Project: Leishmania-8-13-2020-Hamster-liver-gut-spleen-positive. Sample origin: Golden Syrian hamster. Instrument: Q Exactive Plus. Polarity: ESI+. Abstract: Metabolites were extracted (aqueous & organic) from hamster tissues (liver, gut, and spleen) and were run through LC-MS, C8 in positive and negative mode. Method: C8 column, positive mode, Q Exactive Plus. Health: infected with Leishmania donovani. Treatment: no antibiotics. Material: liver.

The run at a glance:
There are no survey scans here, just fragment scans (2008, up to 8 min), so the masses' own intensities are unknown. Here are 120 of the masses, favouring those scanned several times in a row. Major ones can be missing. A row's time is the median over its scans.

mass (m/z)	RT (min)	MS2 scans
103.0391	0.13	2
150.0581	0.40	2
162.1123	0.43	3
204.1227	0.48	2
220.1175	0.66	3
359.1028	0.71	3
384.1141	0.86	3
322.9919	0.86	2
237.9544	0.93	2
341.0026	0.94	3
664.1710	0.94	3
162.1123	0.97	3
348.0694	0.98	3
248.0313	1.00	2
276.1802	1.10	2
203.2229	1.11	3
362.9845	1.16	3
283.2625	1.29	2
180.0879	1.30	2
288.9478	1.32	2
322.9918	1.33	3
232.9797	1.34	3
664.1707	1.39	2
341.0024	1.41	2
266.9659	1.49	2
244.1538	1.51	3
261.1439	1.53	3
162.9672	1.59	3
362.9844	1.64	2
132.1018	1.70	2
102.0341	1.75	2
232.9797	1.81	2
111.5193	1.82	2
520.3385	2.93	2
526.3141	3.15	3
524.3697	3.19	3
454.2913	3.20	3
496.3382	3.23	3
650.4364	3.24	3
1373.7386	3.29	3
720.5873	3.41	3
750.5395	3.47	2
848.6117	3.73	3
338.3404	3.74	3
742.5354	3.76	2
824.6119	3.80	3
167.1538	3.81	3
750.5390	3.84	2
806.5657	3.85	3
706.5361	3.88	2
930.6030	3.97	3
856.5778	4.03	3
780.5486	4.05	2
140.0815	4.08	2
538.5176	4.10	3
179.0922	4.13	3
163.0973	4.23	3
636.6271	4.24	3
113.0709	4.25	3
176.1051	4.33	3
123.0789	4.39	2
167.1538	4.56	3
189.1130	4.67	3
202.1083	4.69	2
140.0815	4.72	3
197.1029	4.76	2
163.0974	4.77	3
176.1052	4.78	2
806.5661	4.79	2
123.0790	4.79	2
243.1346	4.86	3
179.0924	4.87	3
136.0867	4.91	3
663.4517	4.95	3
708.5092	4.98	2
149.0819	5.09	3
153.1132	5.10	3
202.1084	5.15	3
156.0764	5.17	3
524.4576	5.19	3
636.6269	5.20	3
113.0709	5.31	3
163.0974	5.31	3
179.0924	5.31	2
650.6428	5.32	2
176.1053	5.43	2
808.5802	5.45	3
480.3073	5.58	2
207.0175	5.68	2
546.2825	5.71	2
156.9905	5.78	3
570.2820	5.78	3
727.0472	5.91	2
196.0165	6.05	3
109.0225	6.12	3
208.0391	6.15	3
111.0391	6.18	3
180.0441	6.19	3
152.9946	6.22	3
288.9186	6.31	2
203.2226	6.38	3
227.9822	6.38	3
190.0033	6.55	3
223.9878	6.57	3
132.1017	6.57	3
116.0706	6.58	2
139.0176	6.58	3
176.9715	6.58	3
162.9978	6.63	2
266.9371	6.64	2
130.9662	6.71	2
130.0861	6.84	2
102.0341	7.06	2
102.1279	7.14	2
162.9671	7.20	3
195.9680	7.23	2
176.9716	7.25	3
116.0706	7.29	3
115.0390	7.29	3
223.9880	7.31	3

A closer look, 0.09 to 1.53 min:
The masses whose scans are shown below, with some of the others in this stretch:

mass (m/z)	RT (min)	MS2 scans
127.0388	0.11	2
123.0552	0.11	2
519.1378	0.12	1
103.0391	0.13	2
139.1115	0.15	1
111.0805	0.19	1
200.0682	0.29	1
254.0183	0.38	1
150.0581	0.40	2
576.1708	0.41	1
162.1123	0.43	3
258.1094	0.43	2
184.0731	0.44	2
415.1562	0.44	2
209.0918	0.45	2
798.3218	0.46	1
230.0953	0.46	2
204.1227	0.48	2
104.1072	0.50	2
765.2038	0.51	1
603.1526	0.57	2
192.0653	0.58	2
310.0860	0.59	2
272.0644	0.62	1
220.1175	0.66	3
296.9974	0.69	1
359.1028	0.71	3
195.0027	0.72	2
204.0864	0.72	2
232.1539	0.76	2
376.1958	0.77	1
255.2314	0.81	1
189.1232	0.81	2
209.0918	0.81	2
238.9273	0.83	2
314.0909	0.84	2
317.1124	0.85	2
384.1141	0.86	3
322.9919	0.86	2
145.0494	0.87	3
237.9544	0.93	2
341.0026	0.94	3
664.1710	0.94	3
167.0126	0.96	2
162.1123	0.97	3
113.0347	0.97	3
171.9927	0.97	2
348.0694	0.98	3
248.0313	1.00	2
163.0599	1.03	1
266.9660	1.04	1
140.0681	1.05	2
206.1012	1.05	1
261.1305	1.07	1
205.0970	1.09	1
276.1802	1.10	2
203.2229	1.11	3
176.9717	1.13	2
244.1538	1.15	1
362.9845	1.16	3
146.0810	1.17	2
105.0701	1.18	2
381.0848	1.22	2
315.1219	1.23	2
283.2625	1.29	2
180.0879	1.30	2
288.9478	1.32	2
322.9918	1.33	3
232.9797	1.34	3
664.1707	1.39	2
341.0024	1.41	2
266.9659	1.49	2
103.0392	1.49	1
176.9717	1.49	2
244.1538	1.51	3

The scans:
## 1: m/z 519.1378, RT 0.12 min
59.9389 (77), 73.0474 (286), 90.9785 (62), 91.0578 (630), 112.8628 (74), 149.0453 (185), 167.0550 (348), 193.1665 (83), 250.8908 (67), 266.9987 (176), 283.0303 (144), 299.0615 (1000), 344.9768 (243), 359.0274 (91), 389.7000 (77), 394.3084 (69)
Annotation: Likely siloxane background ion. (p = 0.95)

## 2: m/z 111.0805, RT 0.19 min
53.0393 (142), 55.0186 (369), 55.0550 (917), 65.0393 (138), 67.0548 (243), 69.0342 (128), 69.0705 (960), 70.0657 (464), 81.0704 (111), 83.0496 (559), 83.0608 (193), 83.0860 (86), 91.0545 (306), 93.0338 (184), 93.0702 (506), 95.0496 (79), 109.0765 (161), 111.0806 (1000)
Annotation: Losses from the precursor: H2O to 93.0702, C2H4 to 83.0496, C2H2O to 69.0705, C4H8 to 55.0186. By mass alone: 93.0702 C7H9+, 83.0496 C5H7O+, 70.0657 C4H8N+, 69.0705 C5H9+, 55.0550 C4H7+. Possible markers: 70.0657 (proline immonium).

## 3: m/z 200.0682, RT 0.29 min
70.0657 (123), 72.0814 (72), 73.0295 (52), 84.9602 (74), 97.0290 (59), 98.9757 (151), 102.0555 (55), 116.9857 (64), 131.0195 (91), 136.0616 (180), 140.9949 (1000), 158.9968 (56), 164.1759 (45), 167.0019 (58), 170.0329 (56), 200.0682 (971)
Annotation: Losses from the precursor: C3H9N to 140.9949. C7H15KNO3+; most likely C7H15NO3 as [M+K]+. No structure assigned. This ion alone may not settle the call. (p = 0.85)

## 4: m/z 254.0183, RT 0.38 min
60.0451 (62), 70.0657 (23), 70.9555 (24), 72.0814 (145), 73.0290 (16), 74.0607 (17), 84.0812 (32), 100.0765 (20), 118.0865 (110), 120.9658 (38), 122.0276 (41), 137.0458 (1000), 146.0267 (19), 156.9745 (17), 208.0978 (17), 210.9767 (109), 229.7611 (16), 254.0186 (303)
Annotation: Tentative composition C5H14KNO6P+. This ion alone may not settle the call.

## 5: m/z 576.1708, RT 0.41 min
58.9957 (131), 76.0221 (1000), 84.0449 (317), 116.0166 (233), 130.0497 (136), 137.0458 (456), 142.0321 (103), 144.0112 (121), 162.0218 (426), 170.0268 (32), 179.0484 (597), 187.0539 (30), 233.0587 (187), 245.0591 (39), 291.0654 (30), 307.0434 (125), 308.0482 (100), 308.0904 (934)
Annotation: By mass alone: 130.0497 C5H8NO3+, 84.0449 C4H6NO+. Possible markers: 84.0449 (glutamate or glutamine fragment).

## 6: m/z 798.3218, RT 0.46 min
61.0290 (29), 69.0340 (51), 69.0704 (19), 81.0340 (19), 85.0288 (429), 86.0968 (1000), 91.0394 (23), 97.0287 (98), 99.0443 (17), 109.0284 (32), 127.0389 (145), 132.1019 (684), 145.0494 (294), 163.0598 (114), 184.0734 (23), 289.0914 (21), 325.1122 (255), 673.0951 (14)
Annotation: Tentative composition C30H56NO23+. (p = 0.72)

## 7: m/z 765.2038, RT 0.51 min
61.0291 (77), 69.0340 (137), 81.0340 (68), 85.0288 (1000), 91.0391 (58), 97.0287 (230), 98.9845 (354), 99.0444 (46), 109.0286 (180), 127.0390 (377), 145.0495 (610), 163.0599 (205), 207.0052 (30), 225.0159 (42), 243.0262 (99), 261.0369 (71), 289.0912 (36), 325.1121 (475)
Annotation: By mass alone: 109.0286 C6H5O2+, 97.0287 C5H5O2+, 85.0288 C4H5O2+, 69.0340 C4H5O+, 61.0291 C2H5O2+.

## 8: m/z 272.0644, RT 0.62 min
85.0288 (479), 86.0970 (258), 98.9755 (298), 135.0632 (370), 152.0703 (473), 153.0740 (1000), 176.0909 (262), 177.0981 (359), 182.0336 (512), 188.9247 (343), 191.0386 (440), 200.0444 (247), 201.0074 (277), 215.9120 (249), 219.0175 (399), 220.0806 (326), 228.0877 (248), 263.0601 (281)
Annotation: By mass alone: 85.0288 C4H5O2+.

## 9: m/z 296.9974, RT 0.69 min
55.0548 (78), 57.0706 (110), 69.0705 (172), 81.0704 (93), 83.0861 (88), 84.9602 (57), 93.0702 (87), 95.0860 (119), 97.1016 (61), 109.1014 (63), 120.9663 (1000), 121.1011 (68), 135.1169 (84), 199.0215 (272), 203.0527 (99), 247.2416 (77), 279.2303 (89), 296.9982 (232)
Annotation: Losses from the precursor: H3PO4 to 199.0215, C6H8O6 to 120.9663. C6H11NaO10P+; most likely C6H11O10P as [M+Na]+. No structure assigned.

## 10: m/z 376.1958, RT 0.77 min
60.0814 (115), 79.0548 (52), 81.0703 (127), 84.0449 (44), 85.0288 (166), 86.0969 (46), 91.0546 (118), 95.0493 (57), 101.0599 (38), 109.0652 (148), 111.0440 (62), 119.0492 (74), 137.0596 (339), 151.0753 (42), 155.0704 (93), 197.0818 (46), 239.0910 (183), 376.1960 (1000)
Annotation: Tentative composition C17H30NO8+. (p = 0.54)

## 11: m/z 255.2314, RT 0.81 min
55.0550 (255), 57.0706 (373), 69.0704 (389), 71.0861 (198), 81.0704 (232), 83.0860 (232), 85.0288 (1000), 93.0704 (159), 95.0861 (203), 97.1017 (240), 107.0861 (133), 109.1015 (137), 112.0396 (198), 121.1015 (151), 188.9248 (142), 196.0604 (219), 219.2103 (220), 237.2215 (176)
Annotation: Level 4: C16H31O2+.

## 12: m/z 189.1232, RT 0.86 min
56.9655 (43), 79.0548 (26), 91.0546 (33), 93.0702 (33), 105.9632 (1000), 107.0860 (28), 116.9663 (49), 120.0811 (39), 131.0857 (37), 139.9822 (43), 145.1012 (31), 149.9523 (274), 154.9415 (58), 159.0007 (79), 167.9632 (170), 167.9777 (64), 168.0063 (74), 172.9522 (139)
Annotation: The ion is C8H17N2O3+. A better scan would help confirm this. Some main peaks are unassigned, so the spectrum may be mixed.

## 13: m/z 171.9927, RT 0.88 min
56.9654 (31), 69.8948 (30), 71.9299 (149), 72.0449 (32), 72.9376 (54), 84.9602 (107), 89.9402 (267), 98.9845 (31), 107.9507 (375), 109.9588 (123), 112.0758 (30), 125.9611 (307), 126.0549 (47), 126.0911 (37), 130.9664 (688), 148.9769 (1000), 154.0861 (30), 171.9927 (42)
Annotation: Likely inorganic or metal-containing ion. (p = 0.80)

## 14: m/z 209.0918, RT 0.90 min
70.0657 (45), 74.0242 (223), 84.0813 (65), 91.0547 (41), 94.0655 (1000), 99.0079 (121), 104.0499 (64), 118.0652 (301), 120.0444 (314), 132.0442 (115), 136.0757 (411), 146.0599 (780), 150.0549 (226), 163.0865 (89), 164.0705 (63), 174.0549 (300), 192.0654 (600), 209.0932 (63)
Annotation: Kynurenine, C10H12N2O3, [M+H]+, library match (level 2). SMILES Nc1ccccc1C(=O)CC(N)C(=O)O

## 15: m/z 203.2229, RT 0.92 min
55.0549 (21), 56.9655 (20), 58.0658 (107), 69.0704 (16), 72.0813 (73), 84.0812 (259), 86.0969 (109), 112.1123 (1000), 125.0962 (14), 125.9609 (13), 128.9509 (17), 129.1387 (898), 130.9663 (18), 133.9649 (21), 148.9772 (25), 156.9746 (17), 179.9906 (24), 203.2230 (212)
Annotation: Neutral formula C10H26N4 ([M+H]+); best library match Spermine, SMILES NCCCNCCCCNCCCN. Class: Organonitrogen compounds.

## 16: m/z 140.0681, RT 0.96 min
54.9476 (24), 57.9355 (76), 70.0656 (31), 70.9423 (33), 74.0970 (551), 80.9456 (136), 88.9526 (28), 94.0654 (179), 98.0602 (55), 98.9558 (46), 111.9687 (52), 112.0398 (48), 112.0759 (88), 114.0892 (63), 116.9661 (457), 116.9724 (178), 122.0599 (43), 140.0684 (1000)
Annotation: Likely inorganic or metal-containing ion. A better scan would help confirm this. (p = 0.78)

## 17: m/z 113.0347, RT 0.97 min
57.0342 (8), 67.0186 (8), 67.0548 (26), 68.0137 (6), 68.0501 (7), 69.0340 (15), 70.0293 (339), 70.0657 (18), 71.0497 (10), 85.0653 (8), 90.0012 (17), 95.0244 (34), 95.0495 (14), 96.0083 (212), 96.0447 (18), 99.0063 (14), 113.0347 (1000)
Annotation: Losses from the precursor: NH3 to 96.0083, HNCO to 70.0293. [M+H]+ of C4H4N2O2; best candidate, uncertain: Uracil, O=c1cc[nH]c(=O)[nH]1. (p = 0.66).
Structure candidates for C4H4N2O2 [M+H]+, most likely first: Uracil, O=c1cc[nH]c(=O)[nH]1, p=0.66; other, p=0.34

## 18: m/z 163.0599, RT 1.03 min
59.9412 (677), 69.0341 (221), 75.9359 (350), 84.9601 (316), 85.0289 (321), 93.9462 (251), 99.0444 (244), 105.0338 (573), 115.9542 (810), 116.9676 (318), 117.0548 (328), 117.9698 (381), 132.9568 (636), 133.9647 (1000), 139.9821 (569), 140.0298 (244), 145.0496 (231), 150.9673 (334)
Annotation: Losses from the precursor: H2O to 145.0496, CH2O2 to 117.0548, CH2O2 + H2O to 99.0444. The ion is C6H11O5+. This ion alone may not settle the call. Some main peaks are unassigned, so the spectrum may be mixed.

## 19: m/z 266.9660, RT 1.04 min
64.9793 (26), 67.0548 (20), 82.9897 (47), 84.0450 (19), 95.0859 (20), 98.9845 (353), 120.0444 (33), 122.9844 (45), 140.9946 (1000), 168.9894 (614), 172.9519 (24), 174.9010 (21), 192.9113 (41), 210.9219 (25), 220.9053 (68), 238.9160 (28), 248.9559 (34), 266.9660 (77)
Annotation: Losses from the precursor: H3PO4 to 168.9894. Tentatively 2,3-Bisphosphoglyceric acid, O=C(O)C(COP(=O)(O)O)OP(=O)(O)O or a related isomer (C3H8O10P2, [M+H]+). (p = 0.62). Class: Organic phosphonic acids and derivatives.
Structure candidates for C3H8O10P2 [M+H]+, most likely first: 2,3-Bisphosphoglyceric acid, O=C(O)C(COP(=O)(O)O)OP(=O)(O)O, p=0.48; 1,3-Bisphosphoglyceric acid, O=C(OP(=O)(O)O)C(O)COP(=O)(O)O, p=0.09; (1,2-dihydroxy-3-oxo-3-phosphonooxypropyl)phosphonic acid, O=C(OP(=O)(O)O)C(O)C(O)P(=O)(O)O, p=0.03; other, p=0.40

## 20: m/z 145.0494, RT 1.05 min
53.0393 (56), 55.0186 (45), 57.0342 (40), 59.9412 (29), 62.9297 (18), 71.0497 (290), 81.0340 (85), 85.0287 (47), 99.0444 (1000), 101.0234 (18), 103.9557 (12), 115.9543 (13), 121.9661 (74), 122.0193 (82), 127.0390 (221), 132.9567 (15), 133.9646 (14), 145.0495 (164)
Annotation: The ion is C6H9O4+. (p = 1.00)

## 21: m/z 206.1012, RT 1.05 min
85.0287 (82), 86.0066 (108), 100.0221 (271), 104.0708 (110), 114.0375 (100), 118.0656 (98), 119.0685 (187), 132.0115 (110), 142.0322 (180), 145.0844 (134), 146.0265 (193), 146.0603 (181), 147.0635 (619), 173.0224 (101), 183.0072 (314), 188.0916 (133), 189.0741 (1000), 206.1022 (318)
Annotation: Losses from the precursor: H2O to 188.0916. By mass alone: 118.0656 C8H8N+, 104.0708 C4H10NO2+, 85.0287 C4H5O2+.

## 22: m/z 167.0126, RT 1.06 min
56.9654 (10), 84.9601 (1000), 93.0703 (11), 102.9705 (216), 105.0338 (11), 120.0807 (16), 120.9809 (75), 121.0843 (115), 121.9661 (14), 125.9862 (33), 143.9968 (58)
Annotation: Likely inorganic or metal-containing ion. (p = 0.80)

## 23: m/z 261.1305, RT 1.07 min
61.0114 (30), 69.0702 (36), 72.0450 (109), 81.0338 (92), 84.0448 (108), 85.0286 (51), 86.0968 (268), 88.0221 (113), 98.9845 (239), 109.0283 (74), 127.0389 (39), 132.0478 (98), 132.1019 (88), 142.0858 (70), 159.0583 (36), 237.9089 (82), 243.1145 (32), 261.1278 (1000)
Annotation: By mass alone: 81.0338 C5H5O+, 69.0702 C5H9+.

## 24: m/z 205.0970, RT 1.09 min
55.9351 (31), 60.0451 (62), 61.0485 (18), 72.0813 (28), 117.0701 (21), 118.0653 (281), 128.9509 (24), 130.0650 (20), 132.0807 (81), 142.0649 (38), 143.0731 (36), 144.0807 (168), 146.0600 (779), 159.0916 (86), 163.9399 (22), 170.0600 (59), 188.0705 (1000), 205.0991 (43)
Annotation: [M+H]+ of Tryptophan (C11H12N2O2); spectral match. NC(Cc1c[nH]c2ccccc12)C(=O)O The spectrum does not separate it from O=C(O)CNCc1c[nH]c2ccccc12. Class: Organoheterocyclic compounds > Indoles and derivatives.

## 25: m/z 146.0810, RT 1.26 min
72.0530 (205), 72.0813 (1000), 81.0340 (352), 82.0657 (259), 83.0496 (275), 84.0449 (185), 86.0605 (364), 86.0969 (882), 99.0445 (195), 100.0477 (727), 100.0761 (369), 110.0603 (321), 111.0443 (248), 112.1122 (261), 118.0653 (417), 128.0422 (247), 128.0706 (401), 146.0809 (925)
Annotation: Losses from the precursor: H2O to 128.0706, CH2O2 to 100.0761, C2H4O2 to 86.0605, C2H2O3 to 72.0813. Tentative composition C6H12NO3+. (p = 0.75)

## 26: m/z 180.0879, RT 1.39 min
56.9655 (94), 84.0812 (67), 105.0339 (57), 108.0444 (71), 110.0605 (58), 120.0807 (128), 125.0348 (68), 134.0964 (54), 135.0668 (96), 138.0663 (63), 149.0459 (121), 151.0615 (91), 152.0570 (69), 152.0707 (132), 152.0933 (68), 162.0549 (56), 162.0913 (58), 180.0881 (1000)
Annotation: Losses from the precursor: CO to 152.0933, C2H4 to 152.0570, CH5N to 149.0459, CH3NO to 135.0668. The ion is C7H10N5O+. A better scan would help confirm this.

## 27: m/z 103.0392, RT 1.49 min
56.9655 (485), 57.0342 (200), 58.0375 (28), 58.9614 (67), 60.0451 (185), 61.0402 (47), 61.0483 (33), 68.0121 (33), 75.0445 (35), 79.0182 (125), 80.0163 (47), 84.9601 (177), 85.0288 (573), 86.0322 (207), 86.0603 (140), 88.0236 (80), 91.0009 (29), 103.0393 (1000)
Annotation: Losses from the precursor: H2O to 85.0288, CH2O2 to 57.0342. The ion is C4H7O3+. Possibly formed in the source.

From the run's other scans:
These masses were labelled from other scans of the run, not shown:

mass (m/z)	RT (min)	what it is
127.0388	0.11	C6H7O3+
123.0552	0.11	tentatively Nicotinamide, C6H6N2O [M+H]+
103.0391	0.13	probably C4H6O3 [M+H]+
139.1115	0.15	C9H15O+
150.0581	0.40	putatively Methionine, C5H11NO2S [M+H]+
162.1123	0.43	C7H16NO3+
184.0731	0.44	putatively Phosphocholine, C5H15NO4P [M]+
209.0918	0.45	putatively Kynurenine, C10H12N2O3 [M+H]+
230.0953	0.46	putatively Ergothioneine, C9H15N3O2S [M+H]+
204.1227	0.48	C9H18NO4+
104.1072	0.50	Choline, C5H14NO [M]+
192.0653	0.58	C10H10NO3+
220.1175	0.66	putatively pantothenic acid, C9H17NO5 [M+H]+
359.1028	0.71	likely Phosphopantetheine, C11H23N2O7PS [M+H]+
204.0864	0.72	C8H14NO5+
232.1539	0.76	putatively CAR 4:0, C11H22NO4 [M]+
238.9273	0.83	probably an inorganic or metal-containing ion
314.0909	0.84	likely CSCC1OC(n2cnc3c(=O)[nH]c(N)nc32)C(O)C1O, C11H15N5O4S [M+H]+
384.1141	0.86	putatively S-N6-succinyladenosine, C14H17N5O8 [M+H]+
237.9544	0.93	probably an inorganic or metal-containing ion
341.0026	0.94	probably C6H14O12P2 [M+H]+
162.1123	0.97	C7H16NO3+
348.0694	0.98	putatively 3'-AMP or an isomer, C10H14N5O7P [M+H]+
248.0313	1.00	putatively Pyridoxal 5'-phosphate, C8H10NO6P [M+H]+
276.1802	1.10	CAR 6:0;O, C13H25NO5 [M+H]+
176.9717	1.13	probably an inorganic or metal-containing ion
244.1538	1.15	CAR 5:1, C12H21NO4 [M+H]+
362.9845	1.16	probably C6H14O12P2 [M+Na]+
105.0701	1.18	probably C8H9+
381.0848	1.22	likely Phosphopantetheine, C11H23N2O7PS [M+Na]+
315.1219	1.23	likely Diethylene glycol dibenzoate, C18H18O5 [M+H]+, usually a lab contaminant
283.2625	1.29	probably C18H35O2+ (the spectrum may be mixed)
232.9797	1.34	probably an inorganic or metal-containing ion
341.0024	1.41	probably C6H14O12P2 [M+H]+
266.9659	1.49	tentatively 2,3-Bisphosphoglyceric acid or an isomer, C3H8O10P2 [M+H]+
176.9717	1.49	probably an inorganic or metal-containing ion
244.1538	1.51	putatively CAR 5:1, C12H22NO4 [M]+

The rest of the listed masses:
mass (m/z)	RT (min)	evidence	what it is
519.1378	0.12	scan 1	probably a siloxane background ion
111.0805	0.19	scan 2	unassigned
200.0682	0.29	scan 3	probably C7H15NO3 [M+K]+
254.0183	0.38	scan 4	tentatively C5H14KNO6P+
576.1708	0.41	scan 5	unassigned
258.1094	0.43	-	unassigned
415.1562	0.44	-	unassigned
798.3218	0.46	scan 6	tentatively C30H56NO23+
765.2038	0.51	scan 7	unassigned
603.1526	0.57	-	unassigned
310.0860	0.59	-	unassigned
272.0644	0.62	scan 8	unassigned
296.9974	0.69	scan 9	probably C6H11O10P [M+Na]+
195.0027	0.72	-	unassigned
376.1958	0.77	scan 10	tentatively C17H30NO8+
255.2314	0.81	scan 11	C16H31O2+
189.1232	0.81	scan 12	probably C8H17N2O3+ (the spectrum may be mixed)
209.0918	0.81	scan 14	putatively Kynurenine, C10H12N2O3 [M+H]+
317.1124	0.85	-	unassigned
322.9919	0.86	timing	probably [M+H-H2O]+ of the molecule that gives 341.0026 (C6H14O12P2)
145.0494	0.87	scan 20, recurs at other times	C6H9O4+ (perhaps background, or a peak's tail)
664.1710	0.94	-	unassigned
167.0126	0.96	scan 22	probably an inorganic or metal-containing ion
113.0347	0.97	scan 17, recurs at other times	tentatively Uracil, C4H4N2O2 [M+H]+ (perhaps background, or a peak's tail)
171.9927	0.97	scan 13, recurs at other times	probably an inorganic or metal-containing ion (perhaps background, or a peak's tail)
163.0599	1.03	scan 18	probably C6H11O5+ (the spectrum may be mixed)
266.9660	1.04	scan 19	tentatively 2,3-Bisphosphoglyceric acid or an isomer, C3H8O10P2 [M+H]+
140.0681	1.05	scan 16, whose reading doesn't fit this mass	unassigned
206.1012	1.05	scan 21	unassigned
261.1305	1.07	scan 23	unassigned
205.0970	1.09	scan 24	putatively Tryptophan or an isomer, C11H12N2O2 [M+H]+
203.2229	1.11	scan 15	putatively Spermine, C10H26N4 [M+H]+
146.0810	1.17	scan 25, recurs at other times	tentatively C6H12NO3+ (perhaps background, or a peak's tail)
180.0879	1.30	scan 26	probably C7H10N5O+
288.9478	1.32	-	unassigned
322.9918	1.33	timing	probably [M+H-H2O]+ of the molecule that gives 341.0024 (C6H14O12P2)
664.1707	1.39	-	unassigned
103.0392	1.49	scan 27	probably C4H7O3+

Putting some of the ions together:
- At 0.94 min, 2 masses probably come from one molecule, C6H14O12P2: 341.0026 [M+H]+ and 322.9919 [M+H-H2O]+.
- At 1.41 min, 2 masses probably come from one molecule, C6H14O12P2: 341.0024 [M+H]+ and 322.9918 [M+H-H2O]+.